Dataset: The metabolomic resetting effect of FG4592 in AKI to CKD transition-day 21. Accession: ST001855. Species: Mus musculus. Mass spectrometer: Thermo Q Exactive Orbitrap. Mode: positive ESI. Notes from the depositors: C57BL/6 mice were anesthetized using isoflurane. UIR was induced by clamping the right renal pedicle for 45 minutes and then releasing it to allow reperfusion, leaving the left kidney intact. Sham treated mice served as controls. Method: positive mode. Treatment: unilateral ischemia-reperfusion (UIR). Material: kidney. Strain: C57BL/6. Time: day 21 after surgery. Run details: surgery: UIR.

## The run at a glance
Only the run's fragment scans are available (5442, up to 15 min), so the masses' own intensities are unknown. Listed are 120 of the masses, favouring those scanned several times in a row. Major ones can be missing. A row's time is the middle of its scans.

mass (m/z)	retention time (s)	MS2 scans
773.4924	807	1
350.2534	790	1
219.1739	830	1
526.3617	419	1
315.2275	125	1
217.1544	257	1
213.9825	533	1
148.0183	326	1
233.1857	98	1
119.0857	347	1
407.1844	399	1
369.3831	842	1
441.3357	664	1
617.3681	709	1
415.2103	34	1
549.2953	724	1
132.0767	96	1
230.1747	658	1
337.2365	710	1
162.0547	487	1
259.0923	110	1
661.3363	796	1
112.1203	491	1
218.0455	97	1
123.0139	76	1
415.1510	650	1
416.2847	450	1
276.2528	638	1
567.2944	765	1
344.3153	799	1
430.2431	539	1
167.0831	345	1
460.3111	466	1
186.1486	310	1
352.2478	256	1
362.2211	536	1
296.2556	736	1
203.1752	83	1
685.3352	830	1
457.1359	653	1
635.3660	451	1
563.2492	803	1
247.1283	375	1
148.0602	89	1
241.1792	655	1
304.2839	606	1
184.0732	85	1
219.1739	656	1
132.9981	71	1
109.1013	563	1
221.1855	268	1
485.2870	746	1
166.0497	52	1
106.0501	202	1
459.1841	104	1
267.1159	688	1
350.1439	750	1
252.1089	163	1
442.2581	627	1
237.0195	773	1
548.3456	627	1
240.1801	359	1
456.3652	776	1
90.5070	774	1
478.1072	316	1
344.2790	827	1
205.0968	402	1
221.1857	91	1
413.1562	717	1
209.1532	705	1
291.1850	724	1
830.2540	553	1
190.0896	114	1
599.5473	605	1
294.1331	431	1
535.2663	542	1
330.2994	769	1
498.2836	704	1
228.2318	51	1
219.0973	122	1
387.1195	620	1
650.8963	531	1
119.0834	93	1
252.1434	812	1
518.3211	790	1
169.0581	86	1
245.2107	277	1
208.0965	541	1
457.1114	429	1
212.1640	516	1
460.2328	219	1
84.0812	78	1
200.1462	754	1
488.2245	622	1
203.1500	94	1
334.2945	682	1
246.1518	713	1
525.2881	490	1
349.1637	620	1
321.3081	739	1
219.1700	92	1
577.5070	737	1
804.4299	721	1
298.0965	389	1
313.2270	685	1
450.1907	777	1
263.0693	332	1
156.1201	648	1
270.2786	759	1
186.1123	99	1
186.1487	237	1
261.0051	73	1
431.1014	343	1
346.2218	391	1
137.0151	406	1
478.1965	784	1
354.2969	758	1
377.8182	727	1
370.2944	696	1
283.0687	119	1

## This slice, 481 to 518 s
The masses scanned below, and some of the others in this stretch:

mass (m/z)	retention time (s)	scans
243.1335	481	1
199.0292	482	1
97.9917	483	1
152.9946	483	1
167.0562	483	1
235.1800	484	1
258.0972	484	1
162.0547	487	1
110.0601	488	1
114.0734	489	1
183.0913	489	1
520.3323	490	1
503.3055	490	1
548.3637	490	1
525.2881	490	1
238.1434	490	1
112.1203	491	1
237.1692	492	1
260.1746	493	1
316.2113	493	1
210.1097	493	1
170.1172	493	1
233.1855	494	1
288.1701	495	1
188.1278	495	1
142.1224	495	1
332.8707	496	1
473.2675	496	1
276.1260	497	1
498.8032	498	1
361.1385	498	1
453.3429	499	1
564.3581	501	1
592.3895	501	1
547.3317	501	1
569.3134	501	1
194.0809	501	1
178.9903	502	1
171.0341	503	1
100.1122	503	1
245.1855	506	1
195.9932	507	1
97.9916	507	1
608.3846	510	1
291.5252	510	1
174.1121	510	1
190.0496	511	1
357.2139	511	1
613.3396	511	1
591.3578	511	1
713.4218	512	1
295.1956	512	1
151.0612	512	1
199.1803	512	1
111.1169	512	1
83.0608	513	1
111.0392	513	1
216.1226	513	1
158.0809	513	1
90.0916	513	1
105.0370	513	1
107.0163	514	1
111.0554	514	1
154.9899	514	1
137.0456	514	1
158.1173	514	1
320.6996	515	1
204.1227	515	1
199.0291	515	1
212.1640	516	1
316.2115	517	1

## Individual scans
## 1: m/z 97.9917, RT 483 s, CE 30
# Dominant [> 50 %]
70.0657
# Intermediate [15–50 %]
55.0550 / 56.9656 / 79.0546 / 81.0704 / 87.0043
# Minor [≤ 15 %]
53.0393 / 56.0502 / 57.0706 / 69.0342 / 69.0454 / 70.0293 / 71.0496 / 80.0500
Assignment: No formula scored well. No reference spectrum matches. The spectrum may be mixed.

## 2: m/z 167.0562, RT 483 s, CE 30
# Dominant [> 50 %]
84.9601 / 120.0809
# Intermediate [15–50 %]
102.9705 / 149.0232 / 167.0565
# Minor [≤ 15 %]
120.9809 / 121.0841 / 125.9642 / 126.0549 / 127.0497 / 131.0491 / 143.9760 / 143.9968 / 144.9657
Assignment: Best ion formula, uncertain: C6H7N4O2+. The call may need more than this one scan. Some main peaks are unassigned, so the spectrum may be mixed. The spectrum may be mixed.

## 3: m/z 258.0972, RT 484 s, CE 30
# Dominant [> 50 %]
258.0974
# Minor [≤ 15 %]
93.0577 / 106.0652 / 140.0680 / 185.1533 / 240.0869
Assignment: Losses from the precursor: H2O to 240.0869. By mass alone: 106.0652 C7H8N+. No formula scored well. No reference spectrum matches.

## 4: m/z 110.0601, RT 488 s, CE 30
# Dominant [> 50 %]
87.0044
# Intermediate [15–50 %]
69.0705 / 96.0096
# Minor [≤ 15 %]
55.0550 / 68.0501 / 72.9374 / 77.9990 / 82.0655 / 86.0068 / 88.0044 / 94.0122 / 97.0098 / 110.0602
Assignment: Best ion formula, uncertain: C6H8NO+. May be an in-source fragment. Some main peaks are unassigned, so the spectrum may be mixed. The spectrum may be mixed.

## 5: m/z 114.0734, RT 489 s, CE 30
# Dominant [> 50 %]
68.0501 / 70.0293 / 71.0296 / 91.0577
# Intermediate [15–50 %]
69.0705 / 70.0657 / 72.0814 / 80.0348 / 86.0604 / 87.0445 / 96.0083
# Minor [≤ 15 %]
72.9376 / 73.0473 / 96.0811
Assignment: No formula scored well. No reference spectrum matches. The spectrum may be mixed.

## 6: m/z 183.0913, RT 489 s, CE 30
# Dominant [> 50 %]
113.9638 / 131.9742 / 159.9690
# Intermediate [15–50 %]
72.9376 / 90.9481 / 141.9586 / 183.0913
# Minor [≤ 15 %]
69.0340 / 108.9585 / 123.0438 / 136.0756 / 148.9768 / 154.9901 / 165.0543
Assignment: Reads as inorganic or metal-containing ion. The spectrum may be mixed.

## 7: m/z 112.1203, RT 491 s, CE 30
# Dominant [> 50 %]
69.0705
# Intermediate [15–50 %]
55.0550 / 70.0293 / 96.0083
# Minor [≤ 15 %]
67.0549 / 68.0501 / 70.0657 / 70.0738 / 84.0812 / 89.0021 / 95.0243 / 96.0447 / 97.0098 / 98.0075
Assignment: No formula scored well. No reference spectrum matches. The spectrum may be mixed.

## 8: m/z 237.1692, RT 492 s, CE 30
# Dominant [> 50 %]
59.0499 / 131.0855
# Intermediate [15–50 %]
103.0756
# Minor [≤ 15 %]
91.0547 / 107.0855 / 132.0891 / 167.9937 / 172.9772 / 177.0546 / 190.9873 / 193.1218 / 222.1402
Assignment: Best ion formula, uncertain: C11H25O5+. The call may need more than this one scan. Some main peaks are unassigned, so the spectrum may be mixed. The spectrum may be mixed.

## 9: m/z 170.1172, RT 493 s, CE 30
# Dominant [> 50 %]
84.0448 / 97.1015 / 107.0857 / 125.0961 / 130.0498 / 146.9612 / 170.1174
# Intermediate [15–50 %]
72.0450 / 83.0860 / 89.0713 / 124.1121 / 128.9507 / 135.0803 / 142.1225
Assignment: Ion formula C9H16NO2+; adduct and structure open. The spectrum may be mixed.
Fragment ions:
72.0450: C3H6NO+ loss of C6H10O
83.0860: C6H11+ loss of C3H5NO2
84.0448: C4H6NO+ loss of C5H10O
97.1015: C7H13+ loss of C2H3NO2
107.0857: C8H11+ loss of CH5NO2
124.1121: C8H14N+ loss of CH2O2
125.0961: C8H13O+ loss of CH3NO
135.0803: C9H11O+ loss of H2O + NH3
142.1225: C8H16NO+ loss of CO
170.1174: C9H16NO2+ (precursor)

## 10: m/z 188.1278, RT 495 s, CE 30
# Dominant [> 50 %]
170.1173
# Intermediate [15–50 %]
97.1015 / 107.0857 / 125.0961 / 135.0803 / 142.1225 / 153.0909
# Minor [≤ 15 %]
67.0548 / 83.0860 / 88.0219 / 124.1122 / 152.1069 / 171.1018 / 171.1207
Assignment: [M+H]+ of C9H17NO3; best candidate, uncertain: 9-amino-9-oxononanoic acid, NC(=O)CCCCCCCC(=O)O.
Ranked candidates for C9H17NO3 [M+H]+:
0.52 9-amino-9-oxononanoic acid, NC(=O)CCCCCCCC(=O)O
0.07 8-amino-7-oxononanoic acid, CC(N)C(=O)CCCCCC(=O)O
0.05 8-amino-2-methyl-8-oxooctanoic acid, CC(CCCCCC(N)=O)C(=O)O
0.36 other
Fragment ions:
83.0860: C6H11+
97.1015: C7H13+ loss of C2H5NO3
107.0857: C8H11+
124.1122: C8H14N+ loss of CH2O2 + H2O
125.0961: C8H13O+ loss of CH5NO2
135.0803: C9H11O+ loss of 2 H2O + NH3
142.1225: C8H16NO+ loss of CH2O2
152.1069: C9H14NO+ loss of 2 H2O
153.0909: C9H13O2+ loss of H2O + NH3
170.1173: C9H16NO2+ loss of H2O

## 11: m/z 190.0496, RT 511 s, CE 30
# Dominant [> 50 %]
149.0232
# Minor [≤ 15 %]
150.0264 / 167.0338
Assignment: Best ion formula, uncertain: C10H8NO3+.
Fragment ions:
149.0232: C8H5O3+ loss of C2H3N

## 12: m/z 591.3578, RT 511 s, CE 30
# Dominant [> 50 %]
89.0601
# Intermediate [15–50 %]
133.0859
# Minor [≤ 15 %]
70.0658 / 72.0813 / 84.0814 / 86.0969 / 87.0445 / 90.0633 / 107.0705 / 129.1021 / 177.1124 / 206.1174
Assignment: [M+H]+ of C26H54O14; a weak lead is HO-PEG13-OH, OCCOCCOCCOCCOCCOCCOCCOCCOCCOCCOCCOCCOCCO or something close to it.
Ranked candidates for C26H54O14 [M+H]+:
0.35 HO-PEG13-OH, OCCOCCOCCOCCOCCOCCOCCOCCOCCOCCOCCOCCOCCO
0.65 other
Fragment ions:
87.0445: C4H7O2+
89.0601: C4H9O2+
133.0859: C6H13O3+

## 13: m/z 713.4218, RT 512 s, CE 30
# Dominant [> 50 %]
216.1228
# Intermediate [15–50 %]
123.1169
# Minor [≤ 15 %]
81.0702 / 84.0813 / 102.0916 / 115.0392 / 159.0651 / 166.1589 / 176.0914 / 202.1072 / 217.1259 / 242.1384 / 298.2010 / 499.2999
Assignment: Best ion formula, uncertain: C36H61N2O12+.
Fragment ions:
84.0813: C5H10N+
123.1169: C9H15+
159.0651: C7H11O4+
216.1228: C10H18NO4+
242.1384: C12H20NO4+
298.2010: C16H28NO4+

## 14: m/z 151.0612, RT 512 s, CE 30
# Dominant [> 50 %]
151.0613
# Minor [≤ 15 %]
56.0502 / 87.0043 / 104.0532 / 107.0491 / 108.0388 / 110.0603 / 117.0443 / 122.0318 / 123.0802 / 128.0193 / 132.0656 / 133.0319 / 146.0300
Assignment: Best ion formula, uncertain: C5H12NO2S+. What was isolated is the M+1 isotope of that ion. The spectrum may be mixed.

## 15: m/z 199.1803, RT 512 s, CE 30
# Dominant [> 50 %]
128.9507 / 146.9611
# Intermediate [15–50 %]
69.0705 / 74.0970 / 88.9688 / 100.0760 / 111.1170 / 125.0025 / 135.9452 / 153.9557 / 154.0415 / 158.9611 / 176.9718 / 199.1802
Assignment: Best ion formula, uncertain: C11H23N2O+. A better scan would help confirm this. Some main peaks are unassigned, so the spectrum may be mixed. The spectrum may be mixed.

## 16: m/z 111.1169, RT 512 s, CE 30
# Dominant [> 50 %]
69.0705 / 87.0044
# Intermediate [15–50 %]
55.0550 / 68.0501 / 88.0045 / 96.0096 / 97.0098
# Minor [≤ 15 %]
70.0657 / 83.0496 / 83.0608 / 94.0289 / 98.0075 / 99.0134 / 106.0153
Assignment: Best ion formula, uncertain: C8H15+. The spectrum may be mixed.

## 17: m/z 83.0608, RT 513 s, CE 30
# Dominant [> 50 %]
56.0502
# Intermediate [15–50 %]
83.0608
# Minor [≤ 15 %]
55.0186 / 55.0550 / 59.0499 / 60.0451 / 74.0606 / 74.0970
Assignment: Losses from the precursor: HCN to 56.0502. No formula scored well. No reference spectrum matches.

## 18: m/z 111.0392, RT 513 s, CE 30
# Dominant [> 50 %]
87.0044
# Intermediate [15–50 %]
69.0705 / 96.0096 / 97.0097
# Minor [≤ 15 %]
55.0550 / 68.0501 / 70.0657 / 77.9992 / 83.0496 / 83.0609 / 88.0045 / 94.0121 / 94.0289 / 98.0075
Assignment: No formula scored well. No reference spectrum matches. The spectrum may be mixed.

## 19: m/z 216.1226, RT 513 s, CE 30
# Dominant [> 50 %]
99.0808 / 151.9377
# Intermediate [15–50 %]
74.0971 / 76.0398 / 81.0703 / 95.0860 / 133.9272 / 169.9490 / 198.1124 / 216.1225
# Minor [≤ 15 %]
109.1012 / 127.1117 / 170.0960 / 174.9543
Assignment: Tentatively the lipid FA 8:1;O amide of glycine (C10H17NO4, [M+H]+). The spectrum may be mixed.
Fragment ions:
74.0971: C4H12N+
76.0398: C2H6NO2+
81.0703: C6H9+
95.0860: C7H11+
99.0808: C6H11O+
109.1012: C8H13+
127.1117: C8H15O+ loss of C2H3NO3
198.1124: C10H16NO3+ loss of H2O
216.1225: C10H18NO4+ (precursor)

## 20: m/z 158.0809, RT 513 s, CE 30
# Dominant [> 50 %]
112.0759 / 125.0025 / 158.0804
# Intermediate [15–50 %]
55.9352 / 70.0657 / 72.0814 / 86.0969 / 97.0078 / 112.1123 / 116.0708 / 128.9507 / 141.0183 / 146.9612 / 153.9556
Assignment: Ion C7H12NO3+, likely [M+H]+ of C7H11NO3; structure open. The spectrum may be mixed.

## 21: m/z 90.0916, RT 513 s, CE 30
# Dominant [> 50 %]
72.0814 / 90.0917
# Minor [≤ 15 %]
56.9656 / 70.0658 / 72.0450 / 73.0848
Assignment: [M+H]+ of C4H11NO, probably Dimethylethanolamine, CN(C)CCO. The spectrum may be mixed.
Ranked candidates for C4H11NO [M+H]+:
0.76 Dimethylethanolamine, CN(C)CCO
0.24 other
Fragment ions:
72.0814: C4H10N+ loss of H2O
90.0917: C4H12NO+ (precursor)

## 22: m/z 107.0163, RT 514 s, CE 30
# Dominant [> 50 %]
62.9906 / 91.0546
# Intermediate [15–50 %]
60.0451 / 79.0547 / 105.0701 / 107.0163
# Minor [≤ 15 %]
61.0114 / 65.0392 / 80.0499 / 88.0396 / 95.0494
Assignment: No formula scored well. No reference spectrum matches. The spectrum may be mixed.

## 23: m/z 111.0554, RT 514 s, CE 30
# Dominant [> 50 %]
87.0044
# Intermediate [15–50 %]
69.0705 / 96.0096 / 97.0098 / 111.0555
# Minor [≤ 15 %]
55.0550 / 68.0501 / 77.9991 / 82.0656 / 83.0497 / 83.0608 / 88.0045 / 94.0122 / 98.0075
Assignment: Best ion formula, uncertain: C5H7N2O+. The call may need more than this one scan. Some main peaks are unassigned, so the spectrum may be mixed. The spectrum may be mixed.

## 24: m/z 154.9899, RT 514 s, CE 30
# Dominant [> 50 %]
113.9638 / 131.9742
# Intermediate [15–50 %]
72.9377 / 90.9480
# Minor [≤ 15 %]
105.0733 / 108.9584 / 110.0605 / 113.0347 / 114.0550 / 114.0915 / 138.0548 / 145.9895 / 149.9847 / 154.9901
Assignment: Reads as inorganic or metal-containing ion.

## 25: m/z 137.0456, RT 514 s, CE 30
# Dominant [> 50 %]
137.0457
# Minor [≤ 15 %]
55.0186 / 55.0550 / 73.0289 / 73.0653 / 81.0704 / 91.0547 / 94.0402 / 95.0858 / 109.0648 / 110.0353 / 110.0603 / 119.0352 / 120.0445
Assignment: Ion formula C5H5N4O+; adduct and structure open.

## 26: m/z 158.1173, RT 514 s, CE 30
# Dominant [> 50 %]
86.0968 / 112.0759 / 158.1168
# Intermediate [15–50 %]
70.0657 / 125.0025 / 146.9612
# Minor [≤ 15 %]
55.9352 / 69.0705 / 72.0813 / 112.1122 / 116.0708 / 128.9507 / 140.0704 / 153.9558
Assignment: Ion C8H16NO2+, likely [M+H]+ of C8H15NO2; structure open.
Fragment ions:
69.0705: C5H9+ loss of C3H7NO2
70.0657: C4H8N+ loss of C4H8O2
72.0813: C4H10N+ loss of C4H6O2
86.0968: C5H12N+ loss of C3H4O2
112.0759: C6H10NO+ loss of C2H6O
112.1122: C7H14N+ loss of CH2O2
116.0708: C5H10NO2+ loss of C3H6
158.1168: C8H16NO2+ (precursor)

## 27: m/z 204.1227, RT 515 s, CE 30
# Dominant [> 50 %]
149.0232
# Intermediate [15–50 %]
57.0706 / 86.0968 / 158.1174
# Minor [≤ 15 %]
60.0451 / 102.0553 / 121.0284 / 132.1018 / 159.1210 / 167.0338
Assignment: Ion formula C9H18NO4+; adduct and structure open.
Fragment ions:
57.0706: C4H9+
86.0968: C5H12N+
158.1174: C8H16NO2+ loss of CH2O2

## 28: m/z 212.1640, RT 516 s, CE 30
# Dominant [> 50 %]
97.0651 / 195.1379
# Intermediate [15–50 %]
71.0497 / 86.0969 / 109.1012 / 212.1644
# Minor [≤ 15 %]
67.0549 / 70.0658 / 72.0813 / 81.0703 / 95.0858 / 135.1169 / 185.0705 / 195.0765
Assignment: Ion formula C12H22NO2+; adduct and structure open.
Fragment ions:
67.0549: C5H7+
70.0658: C4H8N+
71.0497: C4H7O+
72.0813: C4H10N+
81.0703: C6H9+
86.0969: C5H12N+
95.0858: C7H11+
97.0651: C6H9O+
109.1012: C8H13+
135.1169: C10H15+ loss of C2H7NO2
195.1379: C12H19O2+ loss of NH3
212.1644: C12H22NO2+ (precursor)

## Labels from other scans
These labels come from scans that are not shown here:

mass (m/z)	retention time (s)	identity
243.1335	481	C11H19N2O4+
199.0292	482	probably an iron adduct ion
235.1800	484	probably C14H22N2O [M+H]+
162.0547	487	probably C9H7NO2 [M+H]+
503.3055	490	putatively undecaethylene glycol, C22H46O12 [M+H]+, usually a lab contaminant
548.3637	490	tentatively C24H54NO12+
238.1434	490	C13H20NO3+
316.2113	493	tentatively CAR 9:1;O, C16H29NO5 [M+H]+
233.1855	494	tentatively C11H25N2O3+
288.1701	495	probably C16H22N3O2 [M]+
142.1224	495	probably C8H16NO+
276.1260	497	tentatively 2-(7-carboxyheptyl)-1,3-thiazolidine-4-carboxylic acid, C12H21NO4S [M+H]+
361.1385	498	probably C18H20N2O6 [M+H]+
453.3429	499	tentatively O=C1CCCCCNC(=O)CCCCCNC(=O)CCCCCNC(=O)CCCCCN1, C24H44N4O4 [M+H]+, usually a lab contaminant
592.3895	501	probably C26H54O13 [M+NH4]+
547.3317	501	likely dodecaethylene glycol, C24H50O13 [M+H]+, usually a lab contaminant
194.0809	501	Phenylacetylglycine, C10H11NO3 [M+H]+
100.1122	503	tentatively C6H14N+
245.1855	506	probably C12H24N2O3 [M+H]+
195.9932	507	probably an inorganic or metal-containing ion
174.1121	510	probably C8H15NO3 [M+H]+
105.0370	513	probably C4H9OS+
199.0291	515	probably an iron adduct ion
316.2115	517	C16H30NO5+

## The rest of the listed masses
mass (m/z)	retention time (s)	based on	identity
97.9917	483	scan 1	unlabelled
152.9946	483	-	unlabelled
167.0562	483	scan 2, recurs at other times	tentatively C6H7N4O2+ (the spectrum may be mixed) (perhaps background, or a peak's tail)
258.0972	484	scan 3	unlabelled
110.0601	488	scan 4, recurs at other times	tentatively C6H8NO+ (the spectrum may be mixed) (perhaps background, or a peak's tail)
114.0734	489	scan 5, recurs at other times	unlabelled (perhaps background, or a peak's tail)
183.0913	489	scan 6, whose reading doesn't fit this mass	unlabelled
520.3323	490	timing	probably [M+NH4]+ of the molecule that gives 503.3055 (putatively undecaethylene glycol), usually a lab contaminant
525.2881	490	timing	probably [M+Na]+ of the molecule that gives 503.3055 (putatively undecaethylene glycol), usually a lab contaminant
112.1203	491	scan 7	unlabelled
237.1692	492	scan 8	tentatively C11H25O5+ (the spectrum may be mixed)
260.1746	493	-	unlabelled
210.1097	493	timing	probably [M+Na]+ of the molecule that gives 188.1278 (tentatively 9-amino-9-oxononanoic acid)
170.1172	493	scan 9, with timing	probably [M+H-H2O]+ of the molecule that gives 188.1278 (tentatively 9-amino-9-oxononanoic acid)
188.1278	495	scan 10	tentatively 9-amino-9-oxononanoic acid, C9H17NO3 [M+H]+
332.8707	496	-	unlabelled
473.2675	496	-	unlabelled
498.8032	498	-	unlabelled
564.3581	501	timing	probably [M+NH4]+ of the molecule that gives 547.3317 (likely dodecaethylene glycol), usually a lab contaminant
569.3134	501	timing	probably [M+Na]+ of the molecule that gives 547.3317 (likely dodecaethylene glycol), usually a lab contaminant
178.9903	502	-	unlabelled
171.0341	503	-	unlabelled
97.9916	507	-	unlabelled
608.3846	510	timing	probably [M+NH4]+ of the molecule that gives 591.3578 (tentatively HO-PEG13-OH or an isomer), usually a lab contaminant
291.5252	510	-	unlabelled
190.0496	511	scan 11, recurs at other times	tentatively C10H8NO3+ (perhaps background, or a peak's tail)
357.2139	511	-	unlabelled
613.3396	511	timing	probably [M+Na]+ of the molecule that gives 591.3578 (tentatively HO-PEG13-OH or an isomer), usually a lab contaminant
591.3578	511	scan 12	tentatively HO-PEG13-OH or an isomer, C26H54O14 [M+H]+, usually a lab contaminant
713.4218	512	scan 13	tentatively C36H61N2O12+
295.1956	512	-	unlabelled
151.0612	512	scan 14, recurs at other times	perhaps an isotope peak of C5H12NO2S+ (perhaps background, or a peak's tail)
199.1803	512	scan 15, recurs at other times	tentatively C11H23N2O+ (the spectrum may be mixed) (perhaps background, or a peak's tail)
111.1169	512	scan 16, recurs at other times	tentatively C8H15+ (the spectrum may be mixed) (perhaps background, or a peak's tail)
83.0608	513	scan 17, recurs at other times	unlabelled (perhaps background, or a peak's tail)
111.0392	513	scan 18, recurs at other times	unlabelled (perhaps background, or a peak's tail)
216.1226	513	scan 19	tentatively FA 8:1;O amide of glycine, C10H17NO4 [M+H]+ (the spectrum may be mixed)
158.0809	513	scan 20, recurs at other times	probably C7H11NO3 [M+H]+ (the spectrum may be mixed) (perhaps background, or a peak's tail)
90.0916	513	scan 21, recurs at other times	likely Dimethylethanolamine, C4H11NO [M+H]+ (the spectrum may be mixed) (perhaps background, or a peak's tail)
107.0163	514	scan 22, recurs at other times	unlabelled (perhaps background, or a peak's tail)
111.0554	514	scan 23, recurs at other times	tentatively C5H7N2O+ (the spectrum may be mixed) (perhaps background, or a peak's tail)
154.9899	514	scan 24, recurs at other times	probably an inorganic or metal-containing ion (perhaps background, or a peak's tail)
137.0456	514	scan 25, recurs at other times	probably C5H5N4O+ (perhaps background, or a peak's tail)
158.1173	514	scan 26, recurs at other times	probably C8H15NO2 [M+H]+ (perhaps background, or a peak's tail)
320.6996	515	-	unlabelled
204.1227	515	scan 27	C9H18NO4+
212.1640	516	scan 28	C12H22NO2+

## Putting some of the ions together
- At 490 s, 3 masses probably come from one molecule, putatively undecaethylene glycol (C22H46O12), usually a lab contaminant: 503.3055 [M+H]+, 525.2881 [M+Na]+ and 520.3323 [M+NH4]+.
- At 495 s, 3 masses probably come from one molecule, tentatively 9-amino-9-oxononanoic acid (C9H17NO3): 188.1278 [M+H]+, 210.1097 [M+Na]+ and 170.1172 [M+H-H2O]+.
- At 501 s, 3 masses probably come from one molecule, likely dodecaethylene glycol (C24H50O13), usually a lab contaminant: 547.3317 [M+H]+, 569.3134 [M+Na]+ and 564.3581 [M+NH4]+.
- At 511 s, 3 masses probably come from one molecule, tentatively HO-PEG13-OH or an isomer (C26H54O14), usually a lab contaminant: 591.3578 [M+H]+, 613.3396 [M+Na]+ and 608.3846 [M+NH4]+.